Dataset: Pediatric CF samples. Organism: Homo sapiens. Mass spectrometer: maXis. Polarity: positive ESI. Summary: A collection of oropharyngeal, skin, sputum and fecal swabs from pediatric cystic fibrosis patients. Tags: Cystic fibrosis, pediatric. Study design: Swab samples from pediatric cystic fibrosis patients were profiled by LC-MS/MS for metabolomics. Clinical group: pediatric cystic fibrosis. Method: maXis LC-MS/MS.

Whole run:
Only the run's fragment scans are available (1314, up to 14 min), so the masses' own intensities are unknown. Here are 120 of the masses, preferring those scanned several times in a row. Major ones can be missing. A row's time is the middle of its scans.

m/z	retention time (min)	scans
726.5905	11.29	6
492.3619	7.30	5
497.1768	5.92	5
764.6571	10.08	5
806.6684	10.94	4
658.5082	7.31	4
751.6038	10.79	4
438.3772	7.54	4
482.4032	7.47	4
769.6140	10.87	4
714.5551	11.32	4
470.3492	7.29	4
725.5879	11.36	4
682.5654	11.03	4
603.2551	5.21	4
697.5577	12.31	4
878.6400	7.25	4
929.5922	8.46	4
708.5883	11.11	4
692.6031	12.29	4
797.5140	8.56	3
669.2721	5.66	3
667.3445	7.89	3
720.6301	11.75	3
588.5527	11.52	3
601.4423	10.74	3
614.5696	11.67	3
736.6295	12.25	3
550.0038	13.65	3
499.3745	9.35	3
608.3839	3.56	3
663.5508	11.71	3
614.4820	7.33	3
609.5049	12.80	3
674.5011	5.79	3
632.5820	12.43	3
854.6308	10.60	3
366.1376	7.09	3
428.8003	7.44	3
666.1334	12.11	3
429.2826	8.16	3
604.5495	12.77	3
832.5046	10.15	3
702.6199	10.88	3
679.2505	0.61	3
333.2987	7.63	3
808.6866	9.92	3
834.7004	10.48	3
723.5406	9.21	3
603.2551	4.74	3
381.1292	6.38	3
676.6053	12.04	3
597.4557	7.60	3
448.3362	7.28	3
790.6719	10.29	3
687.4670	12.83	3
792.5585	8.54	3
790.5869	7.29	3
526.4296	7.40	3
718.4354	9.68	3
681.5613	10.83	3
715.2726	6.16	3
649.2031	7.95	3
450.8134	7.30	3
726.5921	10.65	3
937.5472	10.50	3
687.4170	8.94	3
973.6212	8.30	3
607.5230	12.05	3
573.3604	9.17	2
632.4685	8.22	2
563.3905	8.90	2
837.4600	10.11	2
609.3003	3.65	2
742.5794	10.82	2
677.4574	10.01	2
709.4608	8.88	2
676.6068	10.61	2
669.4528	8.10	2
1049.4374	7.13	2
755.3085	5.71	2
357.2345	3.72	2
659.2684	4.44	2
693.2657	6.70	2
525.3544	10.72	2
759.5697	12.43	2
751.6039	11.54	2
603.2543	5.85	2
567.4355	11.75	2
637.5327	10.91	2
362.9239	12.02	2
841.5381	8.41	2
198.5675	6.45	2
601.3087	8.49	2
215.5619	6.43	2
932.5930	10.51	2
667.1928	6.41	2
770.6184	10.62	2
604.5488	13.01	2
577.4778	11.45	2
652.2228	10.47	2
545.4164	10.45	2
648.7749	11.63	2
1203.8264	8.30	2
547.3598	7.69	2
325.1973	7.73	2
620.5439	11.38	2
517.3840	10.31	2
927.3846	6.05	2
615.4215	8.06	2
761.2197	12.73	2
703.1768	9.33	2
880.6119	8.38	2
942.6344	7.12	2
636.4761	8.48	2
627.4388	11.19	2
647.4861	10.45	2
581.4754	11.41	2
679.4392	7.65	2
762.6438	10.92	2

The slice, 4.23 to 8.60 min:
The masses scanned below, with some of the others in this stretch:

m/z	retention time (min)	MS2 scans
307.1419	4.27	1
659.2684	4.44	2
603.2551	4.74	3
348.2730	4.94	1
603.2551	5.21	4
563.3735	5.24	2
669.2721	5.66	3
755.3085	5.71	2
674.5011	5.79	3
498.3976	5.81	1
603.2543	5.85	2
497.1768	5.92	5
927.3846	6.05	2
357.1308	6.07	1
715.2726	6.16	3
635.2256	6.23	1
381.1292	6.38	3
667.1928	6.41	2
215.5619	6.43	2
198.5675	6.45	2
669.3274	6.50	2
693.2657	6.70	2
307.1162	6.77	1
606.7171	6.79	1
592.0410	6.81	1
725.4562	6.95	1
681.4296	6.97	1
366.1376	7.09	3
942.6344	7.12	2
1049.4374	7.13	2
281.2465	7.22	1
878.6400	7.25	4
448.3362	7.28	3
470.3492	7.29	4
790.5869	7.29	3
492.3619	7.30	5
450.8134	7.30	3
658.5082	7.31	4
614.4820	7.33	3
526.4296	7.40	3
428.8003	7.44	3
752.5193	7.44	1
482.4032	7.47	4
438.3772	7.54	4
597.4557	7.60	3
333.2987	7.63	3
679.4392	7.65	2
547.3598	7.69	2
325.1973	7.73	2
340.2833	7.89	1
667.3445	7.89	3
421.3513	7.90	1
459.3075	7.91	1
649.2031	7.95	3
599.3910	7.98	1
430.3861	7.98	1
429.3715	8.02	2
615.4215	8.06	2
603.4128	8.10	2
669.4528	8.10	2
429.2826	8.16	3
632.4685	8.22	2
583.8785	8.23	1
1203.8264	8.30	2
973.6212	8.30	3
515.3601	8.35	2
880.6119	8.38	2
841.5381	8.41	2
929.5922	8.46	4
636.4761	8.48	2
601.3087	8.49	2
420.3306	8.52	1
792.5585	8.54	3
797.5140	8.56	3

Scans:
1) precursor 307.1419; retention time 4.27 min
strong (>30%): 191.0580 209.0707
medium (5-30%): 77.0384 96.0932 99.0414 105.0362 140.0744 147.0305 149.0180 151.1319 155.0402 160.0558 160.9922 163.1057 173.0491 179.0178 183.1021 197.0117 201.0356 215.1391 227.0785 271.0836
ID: Small ions: 77.0384 C6H5+. Formula: undetermined. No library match.

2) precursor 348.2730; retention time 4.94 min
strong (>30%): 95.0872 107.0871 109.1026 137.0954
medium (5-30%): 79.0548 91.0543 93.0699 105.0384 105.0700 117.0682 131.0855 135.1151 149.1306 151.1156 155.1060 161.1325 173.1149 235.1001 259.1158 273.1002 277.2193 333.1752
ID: Ion formula probably C18H38NO5+.

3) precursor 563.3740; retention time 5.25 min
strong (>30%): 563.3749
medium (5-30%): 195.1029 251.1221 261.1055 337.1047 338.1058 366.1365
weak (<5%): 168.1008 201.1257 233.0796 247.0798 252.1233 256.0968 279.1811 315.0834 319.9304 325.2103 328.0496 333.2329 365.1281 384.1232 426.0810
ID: Formula: undetermined. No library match.

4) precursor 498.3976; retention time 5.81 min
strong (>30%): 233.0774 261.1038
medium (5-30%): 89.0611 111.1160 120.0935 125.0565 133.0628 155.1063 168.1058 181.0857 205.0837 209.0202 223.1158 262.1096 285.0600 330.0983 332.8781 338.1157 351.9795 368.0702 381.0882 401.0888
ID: Small ions: 155.1063 C9H15O2+, 111.1160 C8H15+. Formula: undetermined. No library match.

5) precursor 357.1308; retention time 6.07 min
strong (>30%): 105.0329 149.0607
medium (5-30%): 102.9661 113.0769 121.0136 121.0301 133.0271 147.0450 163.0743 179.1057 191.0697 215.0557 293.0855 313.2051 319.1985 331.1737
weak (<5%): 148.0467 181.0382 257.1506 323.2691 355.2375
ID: C20H21O6+; most likely C20H20O6 as [M+H]+. No structure assigned. This scan alone may not settle the call. Confidence 0.76.
Peaks:
  105.0329 C7H5O+
  121.0136 C3H5O5+
  133.0271 C8H5O2+
  163.0743 C10H11O2+
  179.1057 C11H15O2+
  191.0697 C11H11O3+

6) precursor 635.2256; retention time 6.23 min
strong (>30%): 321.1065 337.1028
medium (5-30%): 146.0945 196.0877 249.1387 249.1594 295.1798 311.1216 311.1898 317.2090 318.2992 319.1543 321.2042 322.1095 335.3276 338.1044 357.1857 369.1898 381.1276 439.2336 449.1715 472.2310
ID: Candidate ion formulas, none certain: C24H40N2NaO16+, score 0.35. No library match.

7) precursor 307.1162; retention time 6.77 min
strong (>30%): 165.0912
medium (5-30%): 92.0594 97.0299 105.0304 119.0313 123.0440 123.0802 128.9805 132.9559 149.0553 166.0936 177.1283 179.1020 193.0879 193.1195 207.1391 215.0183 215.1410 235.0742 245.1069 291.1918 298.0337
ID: Ion formula probably C16H19O6+. This scan alone may not settle the call. Confidence 0.81.
Peaks:
  123.0440 C7H7O2+
  123.0802 C8H11O+
  128.9805 C4HO5+
  165.0912 C10H13O2+
  235.0742 C16H11O2+

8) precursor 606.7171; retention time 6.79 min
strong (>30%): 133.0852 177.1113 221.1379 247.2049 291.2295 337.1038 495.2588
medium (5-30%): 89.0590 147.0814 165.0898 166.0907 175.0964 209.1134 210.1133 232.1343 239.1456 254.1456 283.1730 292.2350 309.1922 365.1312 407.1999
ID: Small ions: 89.0590 C4H9O2+. Formula: undetermined. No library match.

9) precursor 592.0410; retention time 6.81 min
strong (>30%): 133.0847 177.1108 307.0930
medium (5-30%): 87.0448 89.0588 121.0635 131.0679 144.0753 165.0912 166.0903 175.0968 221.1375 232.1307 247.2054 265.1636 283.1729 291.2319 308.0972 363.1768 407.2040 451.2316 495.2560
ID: Small ions: 165.0912 C10H13O2+, 89.0588 C4H9O2+. Formula: undetermined. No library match.

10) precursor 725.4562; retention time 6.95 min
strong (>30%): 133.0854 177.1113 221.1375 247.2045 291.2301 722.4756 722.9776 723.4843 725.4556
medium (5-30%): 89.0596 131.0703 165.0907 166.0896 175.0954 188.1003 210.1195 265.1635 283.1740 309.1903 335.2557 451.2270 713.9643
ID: Small ions: 131.0703 C6H11O3+, 89.0596 C4H9O2+. Formula: undetermined. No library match.

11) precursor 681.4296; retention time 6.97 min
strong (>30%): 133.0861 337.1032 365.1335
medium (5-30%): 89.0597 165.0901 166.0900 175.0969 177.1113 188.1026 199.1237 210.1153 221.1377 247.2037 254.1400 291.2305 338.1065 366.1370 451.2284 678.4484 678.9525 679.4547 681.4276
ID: Small ions: 133.0861 C6H13O3+, 89.0597 C4H9O2+. Formula: undetermined. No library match.

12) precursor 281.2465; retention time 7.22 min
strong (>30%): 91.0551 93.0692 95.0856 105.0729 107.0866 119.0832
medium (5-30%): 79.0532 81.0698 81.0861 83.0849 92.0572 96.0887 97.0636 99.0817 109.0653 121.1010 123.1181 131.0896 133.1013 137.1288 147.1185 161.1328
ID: The ion is C18H33O2+. This scan alone may not settle the call.

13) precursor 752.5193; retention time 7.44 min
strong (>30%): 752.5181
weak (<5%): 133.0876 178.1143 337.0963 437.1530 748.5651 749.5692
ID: Ion formula probably C42H75NO8P+. This scan alone may not settle the call.

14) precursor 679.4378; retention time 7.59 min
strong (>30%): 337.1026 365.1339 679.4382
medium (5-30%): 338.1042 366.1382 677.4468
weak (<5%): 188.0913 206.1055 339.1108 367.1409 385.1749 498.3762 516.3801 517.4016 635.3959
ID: Ion formula probably C33H68KO11+. This ion alone may not settle the call. Confidence 0.58.
Peaks:
  337.1026 C15H22KO6+
  365.1339 C17H26KO6+
  679.4382 C33H68KO11+ (precursor)

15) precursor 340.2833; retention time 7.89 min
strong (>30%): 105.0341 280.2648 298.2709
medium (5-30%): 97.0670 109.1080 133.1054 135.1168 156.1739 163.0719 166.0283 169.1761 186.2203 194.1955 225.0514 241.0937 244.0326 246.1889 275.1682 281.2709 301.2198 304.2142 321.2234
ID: Ion formula probably C20H38NO3+.

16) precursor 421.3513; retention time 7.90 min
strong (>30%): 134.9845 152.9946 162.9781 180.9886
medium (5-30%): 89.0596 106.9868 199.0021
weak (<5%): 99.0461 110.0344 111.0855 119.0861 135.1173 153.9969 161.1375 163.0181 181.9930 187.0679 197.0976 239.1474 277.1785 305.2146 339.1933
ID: Ion formula probably C23H49O6+. This ion alone may not settle the call. Some main peaks are unassigned, so the spectrum may be mixed.

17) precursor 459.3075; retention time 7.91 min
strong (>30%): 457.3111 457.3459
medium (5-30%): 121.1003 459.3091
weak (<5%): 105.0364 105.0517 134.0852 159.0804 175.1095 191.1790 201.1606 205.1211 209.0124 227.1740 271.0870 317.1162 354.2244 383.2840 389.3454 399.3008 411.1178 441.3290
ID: Ion formula probably C23H48KO6+. This ion alone may not settle the call. Some main peaks are unassigned, so the spectrum may be mixed.

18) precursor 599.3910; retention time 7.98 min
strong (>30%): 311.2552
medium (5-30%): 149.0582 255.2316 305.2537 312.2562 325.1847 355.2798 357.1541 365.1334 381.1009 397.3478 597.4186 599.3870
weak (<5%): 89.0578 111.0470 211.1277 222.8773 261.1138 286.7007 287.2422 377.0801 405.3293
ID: Ion formula probably C34H56NaO7+. This ion alone may not settle the call. Confidence 0.74.
Peaks:
  255.2316 C16H31O2+
  311.2552 C17H36NaO3+
  355.2798 C19H40NaO4+
  599.3870 C34H56NaO7+ (precursor)

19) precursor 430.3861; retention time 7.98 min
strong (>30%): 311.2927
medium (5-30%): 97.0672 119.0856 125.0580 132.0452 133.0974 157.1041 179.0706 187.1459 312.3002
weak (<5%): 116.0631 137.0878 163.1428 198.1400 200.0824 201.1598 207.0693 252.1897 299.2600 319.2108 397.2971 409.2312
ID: Small ions: 119.0856 C9H11+. Candidate ion formulas, none certain: C25H52NO4+, score 0.20. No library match.

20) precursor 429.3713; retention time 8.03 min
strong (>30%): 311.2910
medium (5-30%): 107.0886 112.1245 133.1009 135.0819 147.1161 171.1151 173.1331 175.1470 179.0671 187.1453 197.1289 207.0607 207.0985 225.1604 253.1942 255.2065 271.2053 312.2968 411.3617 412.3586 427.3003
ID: Ion formula probably C29H49O2+. Some main peaks are unassigned, so the spectrum may be mixed.

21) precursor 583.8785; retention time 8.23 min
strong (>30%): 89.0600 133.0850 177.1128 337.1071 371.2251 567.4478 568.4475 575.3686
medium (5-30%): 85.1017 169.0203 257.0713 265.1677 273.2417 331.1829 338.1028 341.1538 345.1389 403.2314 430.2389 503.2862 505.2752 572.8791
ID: Small ions: 89.0600 C4H9O2+, 85.1017 C6H13+. Formula: undetermined. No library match.

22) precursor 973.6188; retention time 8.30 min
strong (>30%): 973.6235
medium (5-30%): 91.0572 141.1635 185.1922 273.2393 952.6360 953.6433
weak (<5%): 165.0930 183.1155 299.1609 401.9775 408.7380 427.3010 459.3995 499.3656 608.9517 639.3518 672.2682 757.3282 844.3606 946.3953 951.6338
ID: Small ions: 141.1635 C10H21+. Formula: undetermined. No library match.

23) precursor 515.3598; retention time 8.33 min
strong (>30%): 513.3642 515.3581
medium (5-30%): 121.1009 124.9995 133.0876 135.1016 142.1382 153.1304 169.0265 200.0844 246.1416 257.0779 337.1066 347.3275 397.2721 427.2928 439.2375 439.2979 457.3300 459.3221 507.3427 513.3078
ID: Small ions: 135.1016 C6H15O3+, 121.1009 C9H13+. Formula: undetermined. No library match.

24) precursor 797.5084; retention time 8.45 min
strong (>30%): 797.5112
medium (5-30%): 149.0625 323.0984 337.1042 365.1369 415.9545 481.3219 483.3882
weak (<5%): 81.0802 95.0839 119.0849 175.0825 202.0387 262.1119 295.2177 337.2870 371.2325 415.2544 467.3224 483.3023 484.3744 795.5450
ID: Small ions: 119.0849 C9H11+. Formula: undetermined. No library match.

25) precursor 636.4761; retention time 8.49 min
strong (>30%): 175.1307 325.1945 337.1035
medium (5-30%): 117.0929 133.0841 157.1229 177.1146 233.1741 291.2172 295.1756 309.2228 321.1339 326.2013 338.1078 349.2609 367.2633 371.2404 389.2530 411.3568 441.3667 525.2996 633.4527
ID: Formula: undetermined. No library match.

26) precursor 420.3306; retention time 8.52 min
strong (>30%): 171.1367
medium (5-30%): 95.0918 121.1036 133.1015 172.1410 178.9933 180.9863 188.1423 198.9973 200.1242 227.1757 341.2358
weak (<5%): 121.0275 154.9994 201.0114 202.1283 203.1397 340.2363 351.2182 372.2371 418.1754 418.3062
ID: Ion formula probably C22H46NO6+. Confidence 0.55.
Ranked candidates for C22H42O6 [M+NH4]+:
  Triethylene glycol bis(2-ethylhexanoate), CCCCC(CC)C(=O)OCCOCCOCCOC(=O)C(CC)CCCC 17%
  other 83%
Peaks:
  121.0275 C7H5O2+
  133.1015 C10H13+
  171.1367 C10H19O2+
  188.1423 C13H18N+

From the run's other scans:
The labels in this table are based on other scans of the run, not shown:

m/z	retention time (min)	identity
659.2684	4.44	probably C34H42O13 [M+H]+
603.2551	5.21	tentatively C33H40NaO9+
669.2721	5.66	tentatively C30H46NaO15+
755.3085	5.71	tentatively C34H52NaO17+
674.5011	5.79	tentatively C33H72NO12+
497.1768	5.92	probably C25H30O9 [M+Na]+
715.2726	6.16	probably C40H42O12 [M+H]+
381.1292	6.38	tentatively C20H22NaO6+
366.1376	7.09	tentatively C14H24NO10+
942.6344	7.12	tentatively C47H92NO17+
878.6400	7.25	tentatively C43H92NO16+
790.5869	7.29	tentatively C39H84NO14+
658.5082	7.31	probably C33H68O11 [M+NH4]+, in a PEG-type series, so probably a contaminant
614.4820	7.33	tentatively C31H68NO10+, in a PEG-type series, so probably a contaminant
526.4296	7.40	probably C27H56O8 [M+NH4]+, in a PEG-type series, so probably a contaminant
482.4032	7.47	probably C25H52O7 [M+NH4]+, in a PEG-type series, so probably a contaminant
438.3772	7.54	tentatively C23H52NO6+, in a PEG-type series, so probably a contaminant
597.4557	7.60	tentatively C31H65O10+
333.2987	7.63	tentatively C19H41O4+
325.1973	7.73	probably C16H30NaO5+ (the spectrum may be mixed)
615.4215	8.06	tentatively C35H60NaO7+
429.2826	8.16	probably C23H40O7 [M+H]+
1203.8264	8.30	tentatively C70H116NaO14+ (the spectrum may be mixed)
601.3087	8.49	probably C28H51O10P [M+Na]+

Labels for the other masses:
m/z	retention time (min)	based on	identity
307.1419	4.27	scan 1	unlabelled
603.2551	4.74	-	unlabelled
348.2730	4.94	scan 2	tentatively C18H38NO5+
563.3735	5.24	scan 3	unlabelled
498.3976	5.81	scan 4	unlabelled
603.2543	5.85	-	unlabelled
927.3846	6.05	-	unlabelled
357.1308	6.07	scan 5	probably C20H20O6 [M+H]+
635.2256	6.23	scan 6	unlabelled
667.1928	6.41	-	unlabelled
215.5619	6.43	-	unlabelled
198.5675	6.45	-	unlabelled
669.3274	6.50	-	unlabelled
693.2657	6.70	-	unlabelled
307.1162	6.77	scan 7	tentatively C16H19O6+
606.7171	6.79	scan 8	unlabelled
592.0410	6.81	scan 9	unlabelled
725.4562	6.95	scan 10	unlabelled
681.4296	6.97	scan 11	unlabelled
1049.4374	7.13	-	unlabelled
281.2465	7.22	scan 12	probably C18H33O2+
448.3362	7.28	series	likely a PEG-type polymer or detergent, one of a series with steps of C2H4O
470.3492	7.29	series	likely a PEG-type polymer or detergent, one of a series with steps of C2H4O
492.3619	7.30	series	likely a PEG-type polymer or detergent, one of a series with steps of C2H4O
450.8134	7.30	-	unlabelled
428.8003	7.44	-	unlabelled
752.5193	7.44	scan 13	tentatively C42H75NO8P+
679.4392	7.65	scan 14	tentatively C33H68KO11+, in a PEG-type series, so probably a contaminant
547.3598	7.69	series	likely a PEG-type polymer or detergent, one of a series with steps of C2H4O
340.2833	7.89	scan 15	tentatively C20H38NO3+
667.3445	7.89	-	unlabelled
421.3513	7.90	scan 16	tentatively C23H49O6+ (the spectrum may be mixed)
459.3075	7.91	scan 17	tentatively C23H48KO6+ (the spectrum may be mixed)
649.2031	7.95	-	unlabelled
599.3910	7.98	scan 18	tentatively C34H56NaO7+
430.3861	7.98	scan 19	unlabelled
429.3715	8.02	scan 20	tentatively C29H49O2+ (the spectrum may be mixed)
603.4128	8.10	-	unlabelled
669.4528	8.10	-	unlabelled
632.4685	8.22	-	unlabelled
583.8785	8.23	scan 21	unlabelled
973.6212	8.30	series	likely a PEG-type polymer or detergent, one of a series with steps of C2H4O
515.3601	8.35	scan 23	unlabelled
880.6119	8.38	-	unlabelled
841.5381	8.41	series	likely a PEG-type polymer or detergent, one of a series with steps of C2H4O
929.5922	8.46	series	likely a PEG-type polymer or detergent, one of a series with steps of C2H4O
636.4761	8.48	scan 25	unlabelled
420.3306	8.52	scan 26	tentatively C22H46NO6+
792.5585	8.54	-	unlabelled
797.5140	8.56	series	likely a PEG-type polymer or detergent, one of a series with steps of C2H4O